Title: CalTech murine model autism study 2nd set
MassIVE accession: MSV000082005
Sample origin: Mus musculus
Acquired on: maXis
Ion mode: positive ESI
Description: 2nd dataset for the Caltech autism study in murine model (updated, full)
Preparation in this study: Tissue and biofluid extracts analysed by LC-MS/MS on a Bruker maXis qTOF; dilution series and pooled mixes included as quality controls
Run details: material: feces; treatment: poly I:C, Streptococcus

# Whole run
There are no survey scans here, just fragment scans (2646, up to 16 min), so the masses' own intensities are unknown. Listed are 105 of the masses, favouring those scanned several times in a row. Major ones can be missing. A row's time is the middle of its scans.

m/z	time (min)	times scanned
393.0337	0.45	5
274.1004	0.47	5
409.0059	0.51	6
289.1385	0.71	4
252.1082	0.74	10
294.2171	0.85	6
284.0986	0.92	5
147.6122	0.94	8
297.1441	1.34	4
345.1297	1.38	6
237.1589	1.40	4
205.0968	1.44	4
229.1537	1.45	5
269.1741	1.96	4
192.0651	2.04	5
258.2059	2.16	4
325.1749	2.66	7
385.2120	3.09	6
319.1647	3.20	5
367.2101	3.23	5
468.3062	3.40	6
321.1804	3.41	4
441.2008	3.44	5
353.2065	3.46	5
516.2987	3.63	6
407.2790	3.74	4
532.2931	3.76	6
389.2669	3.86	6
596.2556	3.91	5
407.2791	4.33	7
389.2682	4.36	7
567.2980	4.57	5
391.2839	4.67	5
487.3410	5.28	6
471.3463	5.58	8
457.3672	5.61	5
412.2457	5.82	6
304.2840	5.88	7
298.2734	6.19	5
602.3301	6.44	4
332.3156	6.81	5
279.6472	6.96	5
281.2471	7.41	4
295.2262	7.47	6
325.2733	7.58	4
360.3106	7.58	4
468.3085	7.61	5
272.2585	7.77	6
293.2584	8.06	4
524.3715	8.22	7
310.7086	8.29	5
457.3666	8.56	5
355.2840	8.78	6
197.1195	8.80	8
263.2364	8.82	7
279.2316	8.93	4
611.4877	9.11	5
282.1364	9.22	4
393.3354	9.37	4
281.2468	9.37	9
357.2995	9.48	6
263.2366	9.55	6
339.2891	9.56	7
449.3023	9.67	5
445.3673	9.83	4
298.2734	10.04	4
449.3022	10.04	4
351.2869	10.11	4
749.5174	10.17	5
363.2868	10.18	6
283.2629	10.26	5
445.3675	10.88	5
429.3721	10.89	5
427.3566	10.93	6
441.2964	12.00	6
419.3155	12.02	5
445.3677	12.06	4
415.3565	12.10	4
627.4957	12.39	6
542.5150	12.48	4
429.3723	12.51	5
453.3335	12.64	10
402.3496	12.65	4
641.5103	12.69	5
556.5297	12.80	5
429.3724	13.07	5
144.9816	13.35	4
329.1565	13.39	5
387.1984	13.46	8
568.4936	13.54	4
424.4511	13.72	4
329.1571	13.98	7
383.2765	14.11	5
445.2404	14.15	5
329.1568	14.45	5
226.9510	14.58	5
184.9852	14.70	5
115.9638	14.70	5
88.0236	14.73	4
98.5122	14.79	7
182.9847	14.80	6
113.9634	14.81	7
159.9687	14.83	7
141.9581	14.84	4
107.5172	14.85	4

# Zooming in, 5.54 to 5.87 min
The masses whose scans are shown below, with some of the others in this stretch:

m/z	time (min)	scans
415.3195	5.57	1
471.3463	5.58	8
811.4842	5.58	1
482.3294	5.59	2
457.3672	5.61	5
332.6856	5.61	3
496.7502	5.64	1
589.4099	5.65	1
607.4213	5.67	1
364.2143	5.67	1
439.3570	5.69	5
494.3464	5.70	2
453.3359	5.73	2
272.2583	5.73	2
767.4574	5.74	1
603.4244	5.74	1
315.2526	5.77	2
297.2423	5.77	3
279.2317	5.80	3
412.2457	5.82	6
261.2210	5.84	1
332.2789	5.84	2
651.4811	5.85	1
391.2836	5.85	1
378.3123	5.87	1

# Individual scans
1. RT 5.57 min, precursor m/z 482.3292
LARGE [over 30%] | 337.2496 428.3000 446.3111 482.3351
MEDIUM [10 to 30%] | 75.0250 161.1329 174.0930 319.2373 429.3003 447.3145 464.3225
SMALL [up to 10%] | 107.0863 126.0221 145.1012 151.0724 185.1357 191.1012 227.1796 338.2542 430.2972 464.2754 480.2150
Low-mass fragments fit 161.1329 C12H17+, 145.1012 C11H13+.

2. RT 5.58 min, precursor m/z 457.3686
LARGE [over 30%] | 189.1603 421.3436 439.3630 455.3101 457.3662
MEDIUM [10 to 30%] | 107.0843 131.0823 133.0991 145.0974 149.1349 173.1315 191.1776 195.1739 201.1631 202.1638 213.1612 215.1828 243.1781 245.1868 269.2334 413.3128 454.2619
Composition C30H49O3+; not identified further. This scan alone may not settle the call. Some main peaks are unassigned, so the spectrum may be mixed.

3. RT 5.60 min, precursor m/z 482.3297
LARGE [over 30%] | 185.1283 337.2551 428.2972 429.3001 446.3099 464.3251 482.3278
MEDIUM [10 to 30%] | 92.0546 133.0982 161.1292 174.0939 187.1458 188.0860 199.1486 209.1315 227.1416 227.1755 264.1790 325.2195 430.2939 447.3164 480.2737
Losses from the precursor: 2 H2O to 446.3099, 3 H2O to 428.2972.

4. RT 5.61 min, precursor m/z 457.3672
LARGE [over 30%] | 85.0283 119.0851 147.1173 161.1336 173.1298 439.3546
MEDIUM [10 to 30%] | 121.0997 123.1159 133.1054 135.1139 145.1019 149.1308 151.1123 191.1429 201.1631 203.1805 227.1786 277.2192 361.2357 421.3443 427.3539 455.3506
Composition C30H49O3+; not identified further.

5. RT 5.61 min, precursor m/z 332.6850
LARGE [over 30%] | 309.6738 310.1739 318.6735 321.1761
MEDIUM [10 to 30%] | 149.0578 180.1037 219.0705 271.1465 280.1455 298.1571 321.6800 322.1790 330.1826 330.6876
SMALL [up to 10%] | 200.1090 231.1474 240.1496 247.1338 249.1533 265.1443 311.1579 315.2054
Unassigned.

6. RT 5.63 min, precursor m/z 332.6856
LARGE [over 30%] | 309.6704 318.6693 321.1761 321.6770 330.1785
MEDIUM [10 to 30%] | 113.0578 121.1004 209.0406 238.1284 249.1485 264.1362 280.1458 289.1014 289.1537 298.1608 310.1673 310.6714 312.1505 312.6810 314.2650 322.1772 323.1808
Low-mass fragments fit 121.1004 C9H13+.

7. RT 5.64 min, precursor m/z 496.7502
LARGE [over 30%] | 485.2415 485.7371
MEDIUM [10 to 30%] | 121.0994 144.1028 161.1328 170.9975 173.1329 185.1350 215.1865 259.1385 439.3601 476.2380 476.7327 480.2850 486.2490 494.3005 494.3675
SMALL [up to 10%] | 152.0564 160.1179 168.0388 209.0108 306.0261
Low-mass fragments fit 173.1329 C13H17+, 161.1328 C12H17+.

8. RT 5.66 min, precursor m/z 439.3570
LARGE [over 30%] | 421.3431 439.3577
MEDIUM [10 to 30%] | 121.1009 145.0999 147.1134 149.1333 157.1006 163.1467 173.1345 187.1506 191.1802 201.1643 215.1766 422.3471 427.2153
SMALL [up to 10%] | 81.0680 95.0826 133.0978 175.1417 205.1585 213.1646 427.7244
Composition C30H47O2+; not identified further.

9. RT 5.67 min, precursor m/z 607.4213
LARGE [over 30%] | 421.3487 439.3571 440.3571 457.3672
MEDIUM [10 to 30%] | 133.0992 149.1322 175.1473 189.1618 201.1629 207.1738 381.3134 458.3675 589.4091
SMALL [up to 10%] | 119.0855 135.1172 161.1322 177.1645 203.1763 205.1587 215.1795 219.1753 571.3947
Ion C35H59O8+, likely [M+H]+ of C35H58O8; structure open. Estimated probability 0.92.
Annotated peaks:
  589.4091 = C35H57O7+
  457.3672 = C30H49O3+
  439.3571 = C30H47O2+
  381.3134 = C27H41O+
  215.1795 = C16H23+
  207.1738 = C14H23O+
  205.1587 = C14H21O+
  201.1629 = C15H21+
  175.1473 = C13H19+
  161.1322 = C12H17+
  149.1322 = C11H17+
  135.1172 = C10H15+
  119.0855 = C9H11+

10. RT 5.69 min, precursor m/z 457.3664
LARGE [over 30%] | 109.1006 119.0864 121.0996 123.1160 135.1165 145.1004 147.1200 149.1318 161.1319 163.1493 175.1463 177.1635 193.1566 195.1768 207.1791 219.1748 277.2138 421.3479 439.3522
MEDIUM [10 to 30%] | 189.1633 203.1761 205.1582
Composition C30H49O3+; not identified further.

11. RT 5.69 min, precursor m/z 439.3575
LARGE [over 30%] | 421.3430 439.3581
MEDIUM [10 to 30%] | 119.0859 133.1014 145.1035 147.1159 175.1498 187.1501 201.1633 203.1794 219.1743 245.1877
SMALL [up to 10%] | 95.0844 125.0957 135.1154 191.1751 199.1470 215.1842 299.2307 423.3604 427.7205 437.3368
Best ion formula, uncertain: C30H47O2+.

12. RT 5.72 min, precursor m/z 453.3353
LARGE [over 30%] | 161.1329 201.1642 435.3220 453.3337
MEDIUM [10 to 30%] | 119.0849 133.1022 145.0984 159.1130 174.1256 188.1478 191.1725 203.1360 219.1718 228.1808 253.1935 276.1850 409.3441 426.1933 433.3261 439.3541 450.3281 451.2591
Ion C30H45O3+, likely [M+H]+ of C30H44O3; structure open.

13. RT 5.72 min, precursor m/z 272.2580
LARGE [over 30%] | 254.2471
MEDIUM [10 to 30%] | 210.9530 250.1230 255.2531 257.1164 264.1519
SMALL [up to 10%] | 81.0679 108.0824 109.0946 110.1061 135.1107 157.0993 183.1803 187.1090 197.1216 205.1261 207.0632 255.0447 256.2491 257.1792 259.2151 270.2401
Ion C16H34NO2+, likely [M+H]+ of C16H33NO2; structure open. Estimated probability 0.90.
Annotated peaks:
  254.2471 = C16H32NO+

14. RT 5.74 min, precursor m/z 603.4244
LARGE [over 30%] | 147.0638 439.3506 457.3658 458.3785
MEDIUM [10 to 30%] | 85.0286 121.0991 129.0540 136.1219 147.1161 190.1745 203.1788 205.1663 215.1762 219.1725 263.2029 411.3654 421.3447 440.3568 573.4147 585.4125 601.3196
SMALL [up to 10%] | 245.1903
Composition C36H59O7+; not identified further.

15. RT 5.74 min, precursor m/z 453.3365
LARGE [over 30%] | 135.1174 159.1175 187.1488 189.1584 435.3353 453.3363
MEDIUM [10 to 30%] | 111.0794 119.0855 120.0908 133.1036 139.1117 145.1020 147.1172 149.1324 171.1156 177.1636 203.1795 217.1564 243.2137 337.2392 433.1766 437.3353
Composition C30H45O3+; not identified further.

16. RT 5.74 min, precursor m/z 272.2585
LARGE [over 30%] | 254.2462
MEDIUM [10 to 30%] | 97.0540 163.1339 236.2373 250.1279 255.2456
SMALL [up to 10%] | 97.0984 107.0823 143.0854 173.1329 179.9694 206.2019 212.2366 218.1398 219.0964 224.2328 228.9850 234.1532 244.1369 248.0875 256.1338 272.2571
Composition C16H34NO2+; not identified further.

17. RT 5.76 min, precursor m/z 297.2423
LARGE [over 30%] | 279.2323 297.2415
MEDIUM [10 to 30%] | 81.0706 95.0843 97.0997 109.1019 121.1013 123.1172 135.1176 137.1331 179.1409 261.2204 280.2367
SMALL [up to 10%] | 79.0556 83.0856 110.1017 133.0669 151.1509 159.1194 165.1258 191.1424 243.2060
Ion C18H33O3+, likely [M+H]+ of C18H32O3; structure open. This scan alone may not settle the call. Estimated probability 0.87.
Annotated peaks:
  297.2415 = precursor
  279.2323 = C18H31O2+
  261.2204 = C18H29O+
  137.1331 = C10H17+
  135.1176 = C10H15+
  123.1172 = C9H15+
  121.1013 = C9H13+
  109.1019 = C8H13+
  83.0856 = C6H11+
  81.0706 = C6H9+

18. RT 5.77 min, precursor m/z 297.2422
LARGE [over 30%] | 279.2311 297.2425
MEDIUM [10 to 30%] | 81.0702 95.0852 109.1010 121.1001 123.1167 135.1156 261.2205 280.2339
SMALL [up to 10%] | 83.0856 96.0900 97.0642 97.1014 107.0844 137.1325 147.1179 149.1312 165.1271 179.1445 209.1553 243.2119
Composition C18H33O3+; not identified further. May be an in-source fragment. Estimated probability 1.00.
Annotated peaks:
  297.2425 = precursor
  279.2311 = C18H31O2+
  261.2205 = C18H29O+
  165.1271 = C11H17O+
  137.1325 = C10H17+
  123.1167 = C9H15+
  121.1001 = C9H13+
  109.1010 = C8H13+
  107.0844 = C8H11+
  97.1014 = C7H13+
  97.0642 = C6H9O+
  95.0852 = C7H11+
  83.0856 = C6H11+
  81.0702 = C6H9+

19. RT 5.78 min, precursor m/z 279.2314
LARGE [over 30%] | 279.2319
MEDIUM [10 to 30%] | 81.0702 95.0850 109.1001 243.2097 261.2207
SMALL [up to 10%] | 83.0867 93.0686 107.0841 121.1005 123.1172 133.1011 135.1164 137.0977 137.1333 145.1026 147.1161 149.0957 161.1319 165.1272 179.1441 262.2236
Comes out with scan 17, and the two masses fit one molecule, C18H32O3, as [M+H]+ there and [M+H-H2O]+ here. That would make the ion C18H31O2+.
Annotated peaks:
  279.2319 = precursor
  261.2207 = C18H29O+
  243.2097 = C18H27+
  165.1272 = C11H17O+
  161.1319 = C12H17+
  149.0957 = C10H13O+
  147.1161 = C11H15+
  135.1164 = C10H15+
  133.1011 = C10H13+
  123.1172 = C9H15+
  121.1005 = C9H13+
  109.1001 = C8H13+
  95.0850 = C7H11+
  81.0702 = C6H9+

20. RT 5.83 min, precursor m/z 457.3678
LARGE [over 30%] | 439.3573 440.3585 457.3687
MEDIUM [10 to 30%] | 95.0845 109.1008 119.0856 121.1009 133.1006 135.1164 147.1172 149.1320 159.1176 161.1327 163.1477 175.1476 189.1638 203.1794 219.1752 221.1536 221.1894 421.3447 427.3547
Ion C30H49O3+, likely [M+H]+ of C30H48O3; structure open. Estimated probability 0.86.
Annotated peaks:
  457.3687 = precursor
  439.3573 = C30H47O2+
  427.3547 = C29H47O2+
  421.3447 = C30H45O+
  221.1894 = C15H25O+
  221.1536 = C14H21O2+
  203.1794 = C15H23+
  189.1638 = C14H21+
  175.1476 = C13H19+
  163.1477 = C12H19+
  161.1327 = C12H17+
  149.1320 = C11H17+
  147.1172 = C11H15+
  135.1164 = C10H15+
  133.1006 = C10H13+
  121.1009 = C9H13+
  119.0856 = C9H11+
  109.1008 = C8H13+
  95.0845 = C7H11+

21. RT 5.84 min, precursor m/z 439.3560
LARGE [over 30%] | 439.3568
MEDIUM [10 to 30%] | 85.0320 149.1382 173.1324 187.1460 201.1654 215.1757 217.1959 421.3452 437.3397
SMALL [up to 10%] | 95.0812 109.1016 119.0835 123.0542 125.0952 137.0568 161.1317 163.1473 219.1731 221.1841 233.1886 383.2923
Composition C30H47O2+; not identified further.

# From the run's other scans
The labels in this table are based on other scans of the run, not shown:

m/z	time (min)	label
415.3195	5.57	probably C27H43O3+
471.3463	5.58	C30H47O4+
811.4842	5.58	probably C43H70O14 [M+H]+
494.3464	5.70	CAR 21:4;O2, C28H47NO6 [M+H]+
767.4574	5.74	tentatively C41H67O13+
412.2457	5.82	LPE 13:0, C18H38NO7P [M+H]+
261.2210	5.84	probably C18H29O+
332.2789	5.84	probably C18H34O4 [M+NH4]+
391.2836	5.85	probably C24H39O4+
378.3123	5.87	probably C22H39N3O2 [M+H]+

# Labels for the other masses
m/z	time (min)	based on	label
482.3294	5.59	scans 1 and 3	unknown
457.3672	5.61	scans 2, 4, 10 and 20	probably C30H48O3 [M+H]+
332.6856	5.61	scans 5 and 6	unknown
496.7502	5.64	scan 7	unknown
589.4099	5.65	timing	probably [M+H-H2O]+ of the molecule that gives 607.4213 (C35H58O8)
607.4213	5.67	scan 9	probably C35H58O8 [M+H]+
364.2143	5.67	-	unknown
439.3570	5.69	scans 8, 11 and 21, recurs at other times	probably C30H47O2+ (perhaps background, or a peak's tail)
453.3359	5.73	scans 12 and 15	probably C30H44O3 [M+H]+
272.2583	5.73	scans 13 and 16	probably C16H33NO2 [M+H]+
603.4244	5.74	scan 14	probably C36H59O7+
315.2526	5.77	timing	probably [M+H]+ of the molecule that gives 332.2789 (C18H34O4)
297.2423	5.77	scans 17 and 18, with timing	probably [M+H-H2O]+ of the molecule that gives 332.2789 (C18H34O4)
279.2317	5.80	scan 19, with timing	probably [M+H-2H2O]+ of the molecule that gives 332.2789 (C18H34O4)
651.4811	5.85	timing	probably [2M+Na]+ of the molecule that gives 332.2789 (C18H34O4)

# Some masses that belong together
- At 5.67 min, 2 masses probably come from one molecule, C35H58O8: 607.4213 [M+H]+ and 589.4099 [M+H-H2O]+.
- At 5.84 min, 5 masses probably come from one molecule, C18H34O4: 332.2789 [M+NH4]+, 315.2526 [M+H]+, 297.2423 [M+H-H2O]+, 279.2317 [M+H-2H2O]+ and 651.4811 [2M+Na]+.